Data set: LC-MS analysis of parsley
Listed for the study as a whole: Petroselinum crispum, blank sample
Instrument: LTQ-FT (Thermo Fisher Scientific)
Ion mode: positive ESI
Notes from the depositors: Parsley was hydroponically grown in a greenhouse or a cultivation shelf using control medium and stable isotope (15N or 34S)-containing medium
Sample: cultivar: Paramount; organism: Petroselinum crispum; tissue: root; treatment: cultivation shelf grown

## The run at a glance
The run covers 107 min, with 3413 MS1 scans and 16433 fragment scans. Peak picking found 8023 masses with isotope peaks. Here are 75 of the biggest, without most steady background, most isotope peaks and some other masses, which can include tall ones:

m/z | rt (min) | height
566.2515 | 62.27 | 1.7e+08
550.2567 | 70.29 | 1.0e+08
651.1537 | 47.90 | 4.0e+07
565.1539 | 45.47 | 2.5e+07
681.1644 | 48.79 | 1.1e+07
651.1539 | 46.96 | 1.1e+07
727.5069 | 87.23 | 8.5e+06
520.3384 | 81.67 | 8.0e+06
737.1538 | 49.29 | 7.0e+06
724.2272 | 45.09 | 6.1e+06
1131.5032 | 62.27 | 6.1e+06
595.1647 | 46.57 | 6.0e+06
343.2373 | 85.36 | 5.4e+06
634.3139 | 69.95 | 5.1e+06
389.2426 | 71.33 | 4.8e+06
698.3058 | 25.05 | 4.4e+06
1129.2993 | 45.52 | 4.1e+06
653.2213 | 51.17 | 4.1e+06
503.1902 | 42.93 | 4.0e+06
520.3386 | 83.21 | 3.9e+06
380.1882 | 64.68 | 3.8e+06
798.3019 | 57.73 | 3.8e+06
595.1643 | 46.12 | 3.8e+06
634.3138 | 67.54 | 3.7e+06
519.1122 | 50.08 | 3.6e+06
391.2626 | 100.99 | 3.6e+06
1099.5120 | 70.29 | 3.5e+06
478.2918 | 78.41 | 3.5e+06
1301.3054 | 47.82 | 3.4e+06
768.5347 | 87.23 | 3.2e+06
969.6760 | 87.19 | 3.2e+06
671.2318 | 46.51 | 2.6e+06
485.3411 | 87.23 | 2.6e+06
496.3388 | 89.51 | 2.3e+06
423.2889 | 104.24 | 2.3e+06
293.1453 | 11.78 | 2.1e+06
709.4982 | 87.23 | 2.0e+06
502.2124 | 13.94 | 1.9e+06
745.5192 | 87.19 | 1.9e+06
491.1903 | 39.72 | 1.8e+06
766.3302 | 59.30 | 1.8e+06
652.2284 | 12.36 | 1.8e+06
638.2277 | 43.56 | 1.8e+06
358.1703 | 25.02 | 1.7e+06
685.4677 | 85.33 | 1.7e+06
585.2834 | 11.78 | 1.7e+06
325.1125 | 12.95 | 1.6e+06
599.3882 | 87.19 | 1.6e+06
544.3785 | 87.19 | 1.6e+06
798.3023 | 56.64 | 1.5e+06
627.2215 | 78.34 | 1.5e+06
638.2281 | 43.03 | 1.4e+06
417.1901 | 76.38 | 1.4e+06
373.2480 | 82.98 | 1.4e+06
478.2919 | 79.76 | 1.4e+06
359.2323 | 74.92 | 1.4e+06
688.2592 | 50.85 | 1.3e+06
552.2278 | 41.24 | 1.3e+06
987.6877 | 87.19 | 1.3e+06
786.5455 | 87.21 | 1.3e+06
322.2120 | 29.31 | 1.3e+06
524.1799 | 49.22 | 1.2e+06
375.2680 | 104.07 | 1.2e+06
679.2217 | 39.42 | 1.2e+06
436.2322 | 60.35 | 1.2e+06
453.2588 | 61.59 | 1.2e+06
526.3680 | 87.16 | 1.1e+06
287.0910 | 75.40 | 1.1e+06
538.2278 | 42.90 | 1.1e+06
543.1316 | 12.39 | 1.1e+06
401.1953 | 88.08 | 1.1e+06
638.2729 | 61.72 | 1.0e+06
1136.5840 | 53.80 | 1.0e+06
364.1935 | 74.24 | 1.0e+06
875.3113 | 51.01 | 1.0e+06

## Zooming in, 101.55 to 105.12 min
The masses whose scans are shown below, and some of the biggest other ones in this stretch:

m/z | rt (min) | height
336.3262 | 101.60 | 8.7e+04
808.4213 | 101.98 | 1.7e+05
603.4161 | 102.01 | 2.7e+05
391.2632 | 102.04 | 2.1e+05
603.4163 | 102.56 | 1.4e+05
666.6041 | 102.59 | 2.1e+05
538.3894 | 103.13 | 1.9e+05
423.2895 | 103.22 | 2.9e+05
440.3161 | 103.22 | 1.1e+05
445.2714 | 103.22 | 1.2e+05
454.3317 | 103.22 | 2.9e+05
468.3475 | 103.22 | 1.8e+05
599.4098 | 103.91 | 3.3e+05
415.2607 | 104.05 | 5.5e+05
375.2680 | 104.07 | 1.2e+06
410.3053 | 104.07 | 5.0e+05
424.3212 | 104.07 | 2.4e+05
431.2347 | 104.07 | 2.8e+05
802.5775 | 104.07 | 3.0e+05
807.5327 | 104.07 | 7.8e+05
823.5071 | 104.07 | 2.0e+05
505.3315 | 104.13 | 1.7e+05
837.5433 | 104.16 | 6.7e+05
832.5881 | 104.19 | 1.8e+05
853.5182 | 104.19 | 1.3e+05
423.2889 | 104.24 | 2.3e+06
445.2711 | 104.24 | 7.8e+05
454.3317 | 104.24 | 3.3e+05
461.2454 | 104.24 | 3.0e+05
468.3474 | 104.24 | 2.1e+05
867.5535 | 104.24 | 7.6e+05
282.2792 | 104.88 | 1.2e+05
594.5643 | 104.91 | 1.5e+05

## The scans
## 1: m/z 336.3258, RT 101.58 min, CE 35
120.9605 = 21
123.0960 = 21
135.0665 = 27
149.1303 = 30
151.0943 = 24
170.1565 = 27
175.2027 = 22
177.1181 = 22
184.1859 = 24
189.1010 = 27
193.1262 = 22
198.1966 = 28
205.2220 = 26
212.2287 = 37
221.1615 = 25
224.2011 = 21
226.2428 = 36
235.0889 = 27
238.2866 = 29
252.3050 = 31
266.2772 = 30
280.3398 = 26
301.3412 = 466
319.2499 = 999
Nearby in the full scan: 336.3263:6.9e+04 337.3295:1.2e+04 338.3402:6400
Ion formula probably C22H42NO+. A better scan would help confirm this. Some main peaks are unassigned, so the spectrum may be mixed.

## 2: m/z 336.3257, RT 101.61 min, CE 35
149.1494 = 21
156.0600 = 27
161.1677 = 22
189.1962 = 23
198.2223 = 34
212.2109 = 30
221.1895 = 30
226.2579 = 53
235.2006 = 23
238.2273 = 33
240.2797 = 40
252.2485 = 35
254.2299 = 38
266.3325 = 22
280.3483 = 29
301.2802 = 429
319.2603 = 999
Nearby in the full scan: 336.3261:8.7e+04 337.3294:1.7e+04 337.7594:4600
Ion formula probably C22H42NO+. A better scan would help confirm this. Some main peaks are unassigned, so the spectrum may be mixed.

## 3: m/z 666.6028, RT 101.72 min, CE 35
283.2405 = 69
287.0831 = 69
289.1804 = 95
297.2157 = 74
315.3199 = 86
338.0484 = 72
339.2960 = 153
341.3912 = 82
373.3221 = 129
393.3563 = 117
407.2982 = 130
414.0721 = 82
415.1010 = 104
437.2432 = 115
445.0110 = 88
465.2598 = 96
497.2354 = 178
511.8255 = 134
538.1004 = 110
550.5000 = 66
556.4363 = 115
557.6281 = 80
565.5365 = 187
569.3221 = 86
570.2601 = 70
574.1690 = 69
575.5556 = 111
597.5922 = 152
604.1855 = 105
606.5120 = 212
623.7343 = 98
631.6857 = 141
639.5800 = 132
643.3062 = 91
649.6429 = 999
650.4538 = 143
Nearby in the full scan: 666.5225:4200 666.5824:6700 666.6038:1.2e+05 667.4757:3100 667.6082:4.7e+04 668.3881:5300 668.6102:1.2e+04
Ion formula probably C41H80NO5+. Some main peaks are unassigned, so the spectrum may be mixed.

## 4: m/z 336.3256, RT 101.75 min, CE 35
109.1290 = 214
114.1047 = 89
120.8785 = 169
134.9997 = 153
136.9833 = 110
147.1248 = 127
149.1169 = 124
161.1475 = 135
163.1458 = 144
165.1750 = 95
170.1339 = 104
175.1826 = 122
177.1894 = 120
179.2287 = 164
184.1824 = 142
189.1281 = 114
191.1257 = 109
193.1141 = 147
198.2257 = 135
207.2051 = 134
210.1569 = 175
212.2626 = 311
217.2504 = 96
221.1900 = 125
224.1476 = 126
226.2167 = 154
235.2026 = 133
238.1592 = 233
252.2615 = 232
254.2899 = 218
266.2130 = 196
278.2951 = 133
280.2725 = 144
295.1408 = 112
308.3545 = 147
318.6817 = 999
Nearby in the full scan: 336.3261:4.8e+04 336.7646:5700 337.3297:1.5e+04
No formula scored well. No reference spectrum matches.

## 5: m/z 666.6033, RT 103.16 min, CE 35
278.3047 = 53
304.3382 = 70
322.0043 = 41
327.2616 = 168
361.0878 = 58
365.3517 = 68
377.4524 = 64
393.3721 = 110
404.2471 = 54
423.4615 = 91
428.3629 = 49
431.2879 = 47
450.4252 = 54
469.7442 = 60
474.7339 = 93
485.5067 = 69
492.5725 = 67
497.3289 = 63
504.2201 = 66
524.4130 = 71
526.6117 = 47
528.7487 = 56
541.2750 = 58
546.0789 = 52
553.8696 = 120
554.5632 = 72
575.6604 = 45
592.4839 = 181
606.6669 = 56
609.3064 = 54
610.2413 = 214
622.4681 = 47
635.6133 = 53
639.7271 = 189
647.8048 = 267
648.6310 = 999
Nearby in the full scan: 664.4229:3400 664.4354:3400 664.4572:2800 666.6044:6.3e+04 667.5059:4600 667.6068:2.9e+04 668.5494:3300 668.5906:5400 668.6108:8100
Ion formula probably C41H80NO5+. A better scan would help confirm this. Some main peaks are unassigned, so the spectrum may be mixed.

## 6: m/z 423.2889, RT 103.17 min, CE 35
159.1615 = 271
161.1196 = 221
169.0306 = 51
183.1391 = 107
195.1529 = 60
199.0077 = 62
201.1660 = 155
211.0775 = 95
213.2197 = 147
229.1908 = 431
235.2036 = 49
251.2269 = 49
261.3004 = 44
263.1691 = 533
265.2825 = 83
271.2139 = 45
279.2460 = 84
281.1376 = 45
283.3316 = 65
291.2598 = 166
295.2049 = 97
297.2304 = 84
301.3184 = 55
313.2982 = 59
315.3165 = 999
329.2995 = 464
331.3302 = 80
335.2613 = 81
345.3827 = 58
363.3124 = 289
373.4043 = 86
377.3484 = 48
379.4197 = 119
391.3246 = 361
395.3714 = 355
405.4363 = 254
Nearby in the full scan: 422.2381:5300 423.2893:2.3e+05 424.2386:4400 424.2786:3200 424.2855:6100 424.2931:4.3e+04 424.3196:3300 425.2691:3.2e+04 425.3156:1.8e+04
Ion formula probably C28H39O3+. A better scan would help confirm this. Some main peaks are unassigned, so the spectrum may be mixed.

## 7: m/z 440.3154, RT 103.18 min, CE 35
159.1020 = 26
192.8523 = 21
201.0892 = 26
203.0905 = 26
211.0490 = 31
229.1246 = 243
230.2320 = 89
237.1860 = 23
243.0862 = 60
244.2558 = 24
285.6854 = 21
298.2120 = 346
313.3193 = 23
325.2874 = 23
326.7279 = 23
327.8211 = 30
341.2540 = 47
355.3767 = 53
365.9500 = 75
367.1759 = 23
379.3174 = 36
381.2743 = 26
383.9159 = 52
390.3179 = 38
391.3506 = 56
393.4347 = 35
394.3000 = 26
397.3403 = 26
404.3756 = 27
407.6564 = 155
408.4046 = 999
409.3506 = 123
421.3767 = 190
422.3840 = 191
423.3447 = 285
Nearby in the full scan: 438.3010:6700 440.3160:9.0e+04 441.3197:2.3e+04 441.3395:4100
Ion formula probably C28H42NO3+. Some main peaks are unassigned, so the spectrum may be mixed.

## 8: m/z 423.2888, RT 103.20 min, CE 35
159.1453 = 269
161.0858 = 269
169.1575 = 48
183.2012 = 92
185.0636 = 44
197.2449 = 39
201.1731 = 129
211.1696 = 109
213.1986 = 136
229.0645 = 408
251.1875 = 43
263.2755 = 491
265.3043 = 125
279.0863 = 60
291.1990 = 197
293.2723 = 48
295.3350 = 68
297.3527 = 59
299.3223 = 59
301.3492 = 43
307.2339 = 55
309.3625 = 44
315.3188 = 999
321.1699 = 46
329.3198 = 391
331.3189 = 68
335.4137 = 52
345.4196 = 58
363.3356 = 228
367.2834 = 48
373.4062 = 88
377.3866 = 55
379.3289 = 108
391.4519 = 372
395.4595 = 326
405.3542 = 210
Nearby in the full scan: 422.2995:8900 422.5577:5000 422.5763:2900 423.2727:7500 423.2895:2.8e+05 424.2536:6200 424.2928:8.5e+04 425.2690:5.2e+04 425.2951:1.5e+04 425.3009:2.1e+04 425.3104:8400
Ion formula probably C28H39O3+. A better scan would help confirm this. Some main peaks are unassigned, so the spectrum may be mixed.

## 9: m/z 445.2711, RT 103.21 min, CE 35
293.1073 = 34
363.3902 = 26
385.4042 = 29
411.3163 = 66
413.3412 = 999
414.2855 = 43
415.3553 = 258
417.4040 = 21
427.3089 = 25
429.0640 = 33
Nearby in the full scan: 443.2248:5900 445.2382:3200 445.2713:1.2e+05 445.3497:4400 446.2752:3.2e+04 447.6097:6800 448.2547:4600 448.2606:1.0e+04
Ion formula probably C28H38NaO3+. Another ion of the same compound would help confirm this. Some main peaks are unassigned, so the spectrum may be mixed.

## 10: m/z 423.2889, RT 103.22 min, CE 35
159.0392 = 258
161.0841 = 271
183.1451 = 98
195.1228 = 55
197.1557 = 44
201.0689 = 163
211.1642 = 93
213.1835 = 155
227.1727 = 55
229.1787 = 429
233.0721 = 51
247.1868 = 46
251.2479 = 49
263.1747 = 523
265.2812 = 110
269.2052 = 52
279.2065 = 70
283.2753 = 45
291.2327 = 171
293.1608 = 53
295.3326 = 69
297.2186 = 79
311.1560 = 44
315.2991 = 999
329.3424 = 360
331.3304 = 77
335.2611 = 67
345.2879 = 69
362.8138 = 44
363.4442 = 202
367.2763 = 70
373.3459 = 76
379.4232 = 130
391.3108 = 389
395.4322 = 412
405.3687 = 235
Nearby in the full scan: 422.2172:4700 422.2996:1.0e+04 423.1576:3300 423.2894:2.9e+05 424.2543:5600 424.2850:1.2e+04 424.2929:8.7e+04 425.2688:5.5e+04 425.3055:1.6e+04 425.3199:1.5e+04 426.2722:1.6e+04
Elutes with scan 9, and together they fit one molecule, C28H38O3, as [M+Na]+ there and [M+H]+ here. The ion is then C28H39O3+.

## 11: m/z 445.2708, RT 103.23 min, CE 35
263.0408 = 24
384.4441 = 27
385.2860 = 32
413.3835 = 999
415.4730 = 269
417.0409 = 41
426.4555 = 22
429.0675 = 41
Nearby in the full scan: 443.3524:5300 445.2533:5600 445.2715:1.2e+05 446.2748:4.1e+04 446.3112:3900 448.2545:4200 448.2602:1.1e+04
Ion formula probably C28H38NaO3+. Another ion of the same compound would help confirm this. Some main peaks are unassigned, so the spectrum may be mixed.

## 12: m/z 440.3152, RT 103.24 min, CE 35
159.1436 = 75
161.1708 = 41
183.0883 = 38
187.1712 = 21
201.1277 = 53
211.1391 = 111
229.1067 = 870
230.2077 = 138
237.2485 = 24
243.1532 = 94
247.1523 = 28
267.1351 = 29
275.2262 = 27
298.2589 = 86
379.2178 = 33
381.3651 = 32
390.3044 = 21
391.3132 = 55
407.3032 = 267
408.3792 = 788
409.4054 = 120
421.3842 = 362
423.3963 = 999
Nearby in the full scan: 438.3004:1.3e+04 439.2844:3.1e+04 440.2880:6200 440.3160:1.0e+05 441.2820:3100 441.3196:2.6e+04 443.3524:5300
Appears at about the same time as scan 9, and together they fit one molecule, C28H38O3, as [M+Na]+ there and [M+NH4]+ here. The ion is then C28H42NO3+.

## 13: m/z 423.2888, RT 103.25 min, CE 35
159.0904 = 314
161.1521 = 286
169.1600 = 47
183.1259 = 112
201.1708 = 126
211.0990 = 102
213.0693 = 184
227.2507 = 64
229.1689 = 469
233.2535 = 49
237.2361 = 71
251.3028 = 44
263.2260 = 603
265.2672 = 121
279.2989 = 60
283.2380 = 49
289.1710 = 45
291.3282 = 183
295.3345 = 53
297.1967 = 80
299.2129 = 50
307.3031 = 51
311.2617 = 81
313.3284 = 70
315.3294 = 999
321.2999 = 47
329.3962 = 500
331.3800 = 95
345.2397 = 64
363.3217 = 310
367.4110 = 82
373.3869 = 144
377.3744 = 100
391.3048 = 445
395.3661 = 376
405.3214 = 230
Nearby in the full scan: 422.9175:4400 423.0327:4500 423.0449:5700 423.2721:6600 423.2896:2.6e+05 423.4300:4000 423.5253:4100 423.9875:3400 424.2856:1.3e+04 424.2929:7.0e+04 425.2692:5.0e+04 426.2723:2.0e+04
Elutes with scan 9, and the two masses fit one molecule, C28H38O3, as [M+Na]+ there and [M+H]+ here. That would make the ion C28H39O3+.

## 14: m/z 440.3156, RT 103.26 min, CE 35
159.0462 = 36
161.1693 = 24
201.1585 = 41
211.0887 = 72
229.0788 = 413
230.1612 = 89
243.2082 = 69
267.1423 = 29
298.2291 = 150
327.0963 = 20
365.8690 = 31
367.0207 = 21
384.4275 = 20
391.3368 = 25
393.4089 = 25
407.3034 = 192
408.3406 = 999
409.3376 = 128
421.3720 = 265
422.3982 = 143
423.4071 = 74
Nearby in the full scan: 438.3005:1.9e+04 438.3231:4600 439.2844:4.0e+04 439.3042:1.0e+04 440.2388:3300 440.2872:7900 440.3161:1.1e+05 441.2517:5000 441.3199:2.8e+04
Appears at about the same time as scan 9, and the two masses fit one molecule, C28H38O3, as [M+Na]+ there and [M+NH4]+ here. That would make the ion C28H42NO3+.

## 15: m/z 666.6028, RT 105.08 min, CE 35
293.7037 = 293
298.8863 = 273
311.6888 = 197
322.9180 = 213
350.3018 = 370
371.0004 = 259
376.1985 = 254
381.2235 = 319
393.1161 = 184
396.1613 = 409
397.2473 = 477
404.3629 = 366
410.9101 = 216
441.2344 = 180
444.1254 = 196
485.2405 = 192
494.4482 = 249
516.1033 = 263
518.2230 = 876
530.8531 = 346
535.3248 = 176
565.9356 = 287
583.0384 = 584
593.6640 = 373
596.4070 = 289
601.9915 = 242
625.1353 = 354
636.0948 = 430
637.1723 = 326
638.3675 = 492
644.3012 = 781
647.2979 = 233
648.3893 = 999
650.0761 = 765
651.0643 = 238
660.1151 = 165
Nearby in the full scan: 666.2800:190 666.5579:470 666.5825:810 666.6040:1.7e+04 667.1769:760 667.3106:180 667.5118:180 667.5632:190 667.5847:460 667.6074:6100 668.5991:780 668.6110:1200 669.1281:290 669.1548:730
Ion formula probably C41H80NO5+. A better scan would help confirm this. Some main peaks are unassigned, so the spectrum may be mixed.

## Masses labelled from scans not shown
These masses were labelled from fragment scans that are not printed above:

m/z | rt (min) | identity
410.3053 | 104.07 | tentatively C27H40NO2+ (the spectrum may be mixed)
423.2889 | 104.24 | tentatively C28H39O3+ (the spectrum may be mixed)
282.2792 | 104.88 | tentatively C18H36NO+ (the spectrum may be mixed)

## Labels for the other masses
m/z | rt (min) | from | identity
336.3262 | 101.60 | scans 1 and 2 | tentatively C22H42NO+ (the spectrum may be mixed)
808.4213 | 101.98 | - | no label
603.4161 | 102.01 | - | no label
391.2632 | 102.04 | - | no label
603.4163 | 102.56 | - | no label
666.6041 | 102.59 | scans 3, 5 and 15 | tentatively C41H80NO5+ (the spectrum may be mixed)
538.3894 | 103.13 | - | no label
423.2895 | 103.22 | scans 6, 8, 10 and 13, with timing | probably [M+H]+ of the molecule that gives 445.2714 (tentatively C28H38O3)
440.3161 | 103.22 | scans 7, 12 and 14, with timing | probably [M+NH4]+ of the molecule that gives 445.2714 (tentatively C28H38O3)
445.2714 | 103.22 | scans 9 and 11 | tentatively C28H38NaO3+ (the spectrum may be mixed), which with 423.2895 and 440.3161 fits [M+Na]+ of C28H38O3
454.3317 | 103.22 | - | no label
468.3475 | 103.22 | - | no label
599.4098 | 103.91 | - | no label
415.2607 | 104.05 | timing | probably [M+Na]+ of the molecule that gives 410.3053 (tentatively C27H36O2)
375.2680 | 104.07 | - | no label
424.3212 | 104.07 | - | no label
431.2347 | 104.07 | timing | probably [M+K]+ of the molecule that gives 410.3053 (tentatively C27H36O2)
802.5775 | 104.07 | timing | probably [2M+NH4]+ of the molecule that gives 410.3053 (tentatively C27H36O2)
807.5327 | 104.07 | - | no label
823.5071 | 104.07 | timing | probably [2M+K]+ of the molecule that gives 410.3053 (tentatively C27H36O2)
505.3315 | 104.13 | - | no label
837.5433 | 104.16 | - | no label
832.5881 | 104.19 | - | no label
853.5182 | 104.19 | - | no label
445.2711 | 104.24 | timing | probably [M+Na]+ of the molecule that gives 423.2889 (tentatively C28H38O3)
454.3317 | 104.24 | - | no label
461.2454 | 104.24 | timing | probably [M+K]+ of the molecule that gives 423.2889 (tentatively C28H38O3)
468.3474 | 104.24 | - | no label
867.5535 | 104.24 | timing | probably [2M+Na]+ of the molecule that gives 423.2889 (tentatively C28H38O3)
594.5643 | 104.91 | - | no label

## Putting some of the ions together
- At 103.22 min, 3 masses probably come from one molecule, C28H38O3: 445.2714 [M+Na]+, 423.2895 [M+H]+ and 440.3161 [M+NH4]+.
- At 104.07 min, 5 masses probably come from one molecule, C27H36O2: 410.3053 [M+NH4]+, 415.2607 [M+Na]+, 431.2347 [M+K]+, 802.5775 [2M+NH4]+ and 823.5071 [2M+K]+.
- At 104.24 min, 4 masses probably come from one molecule, C28H38O3: 423.2889 [M+H]+, 445.2711 [M+Na]+, 461.2454 [M+K]+ and 867.5535 [2M+Na]+.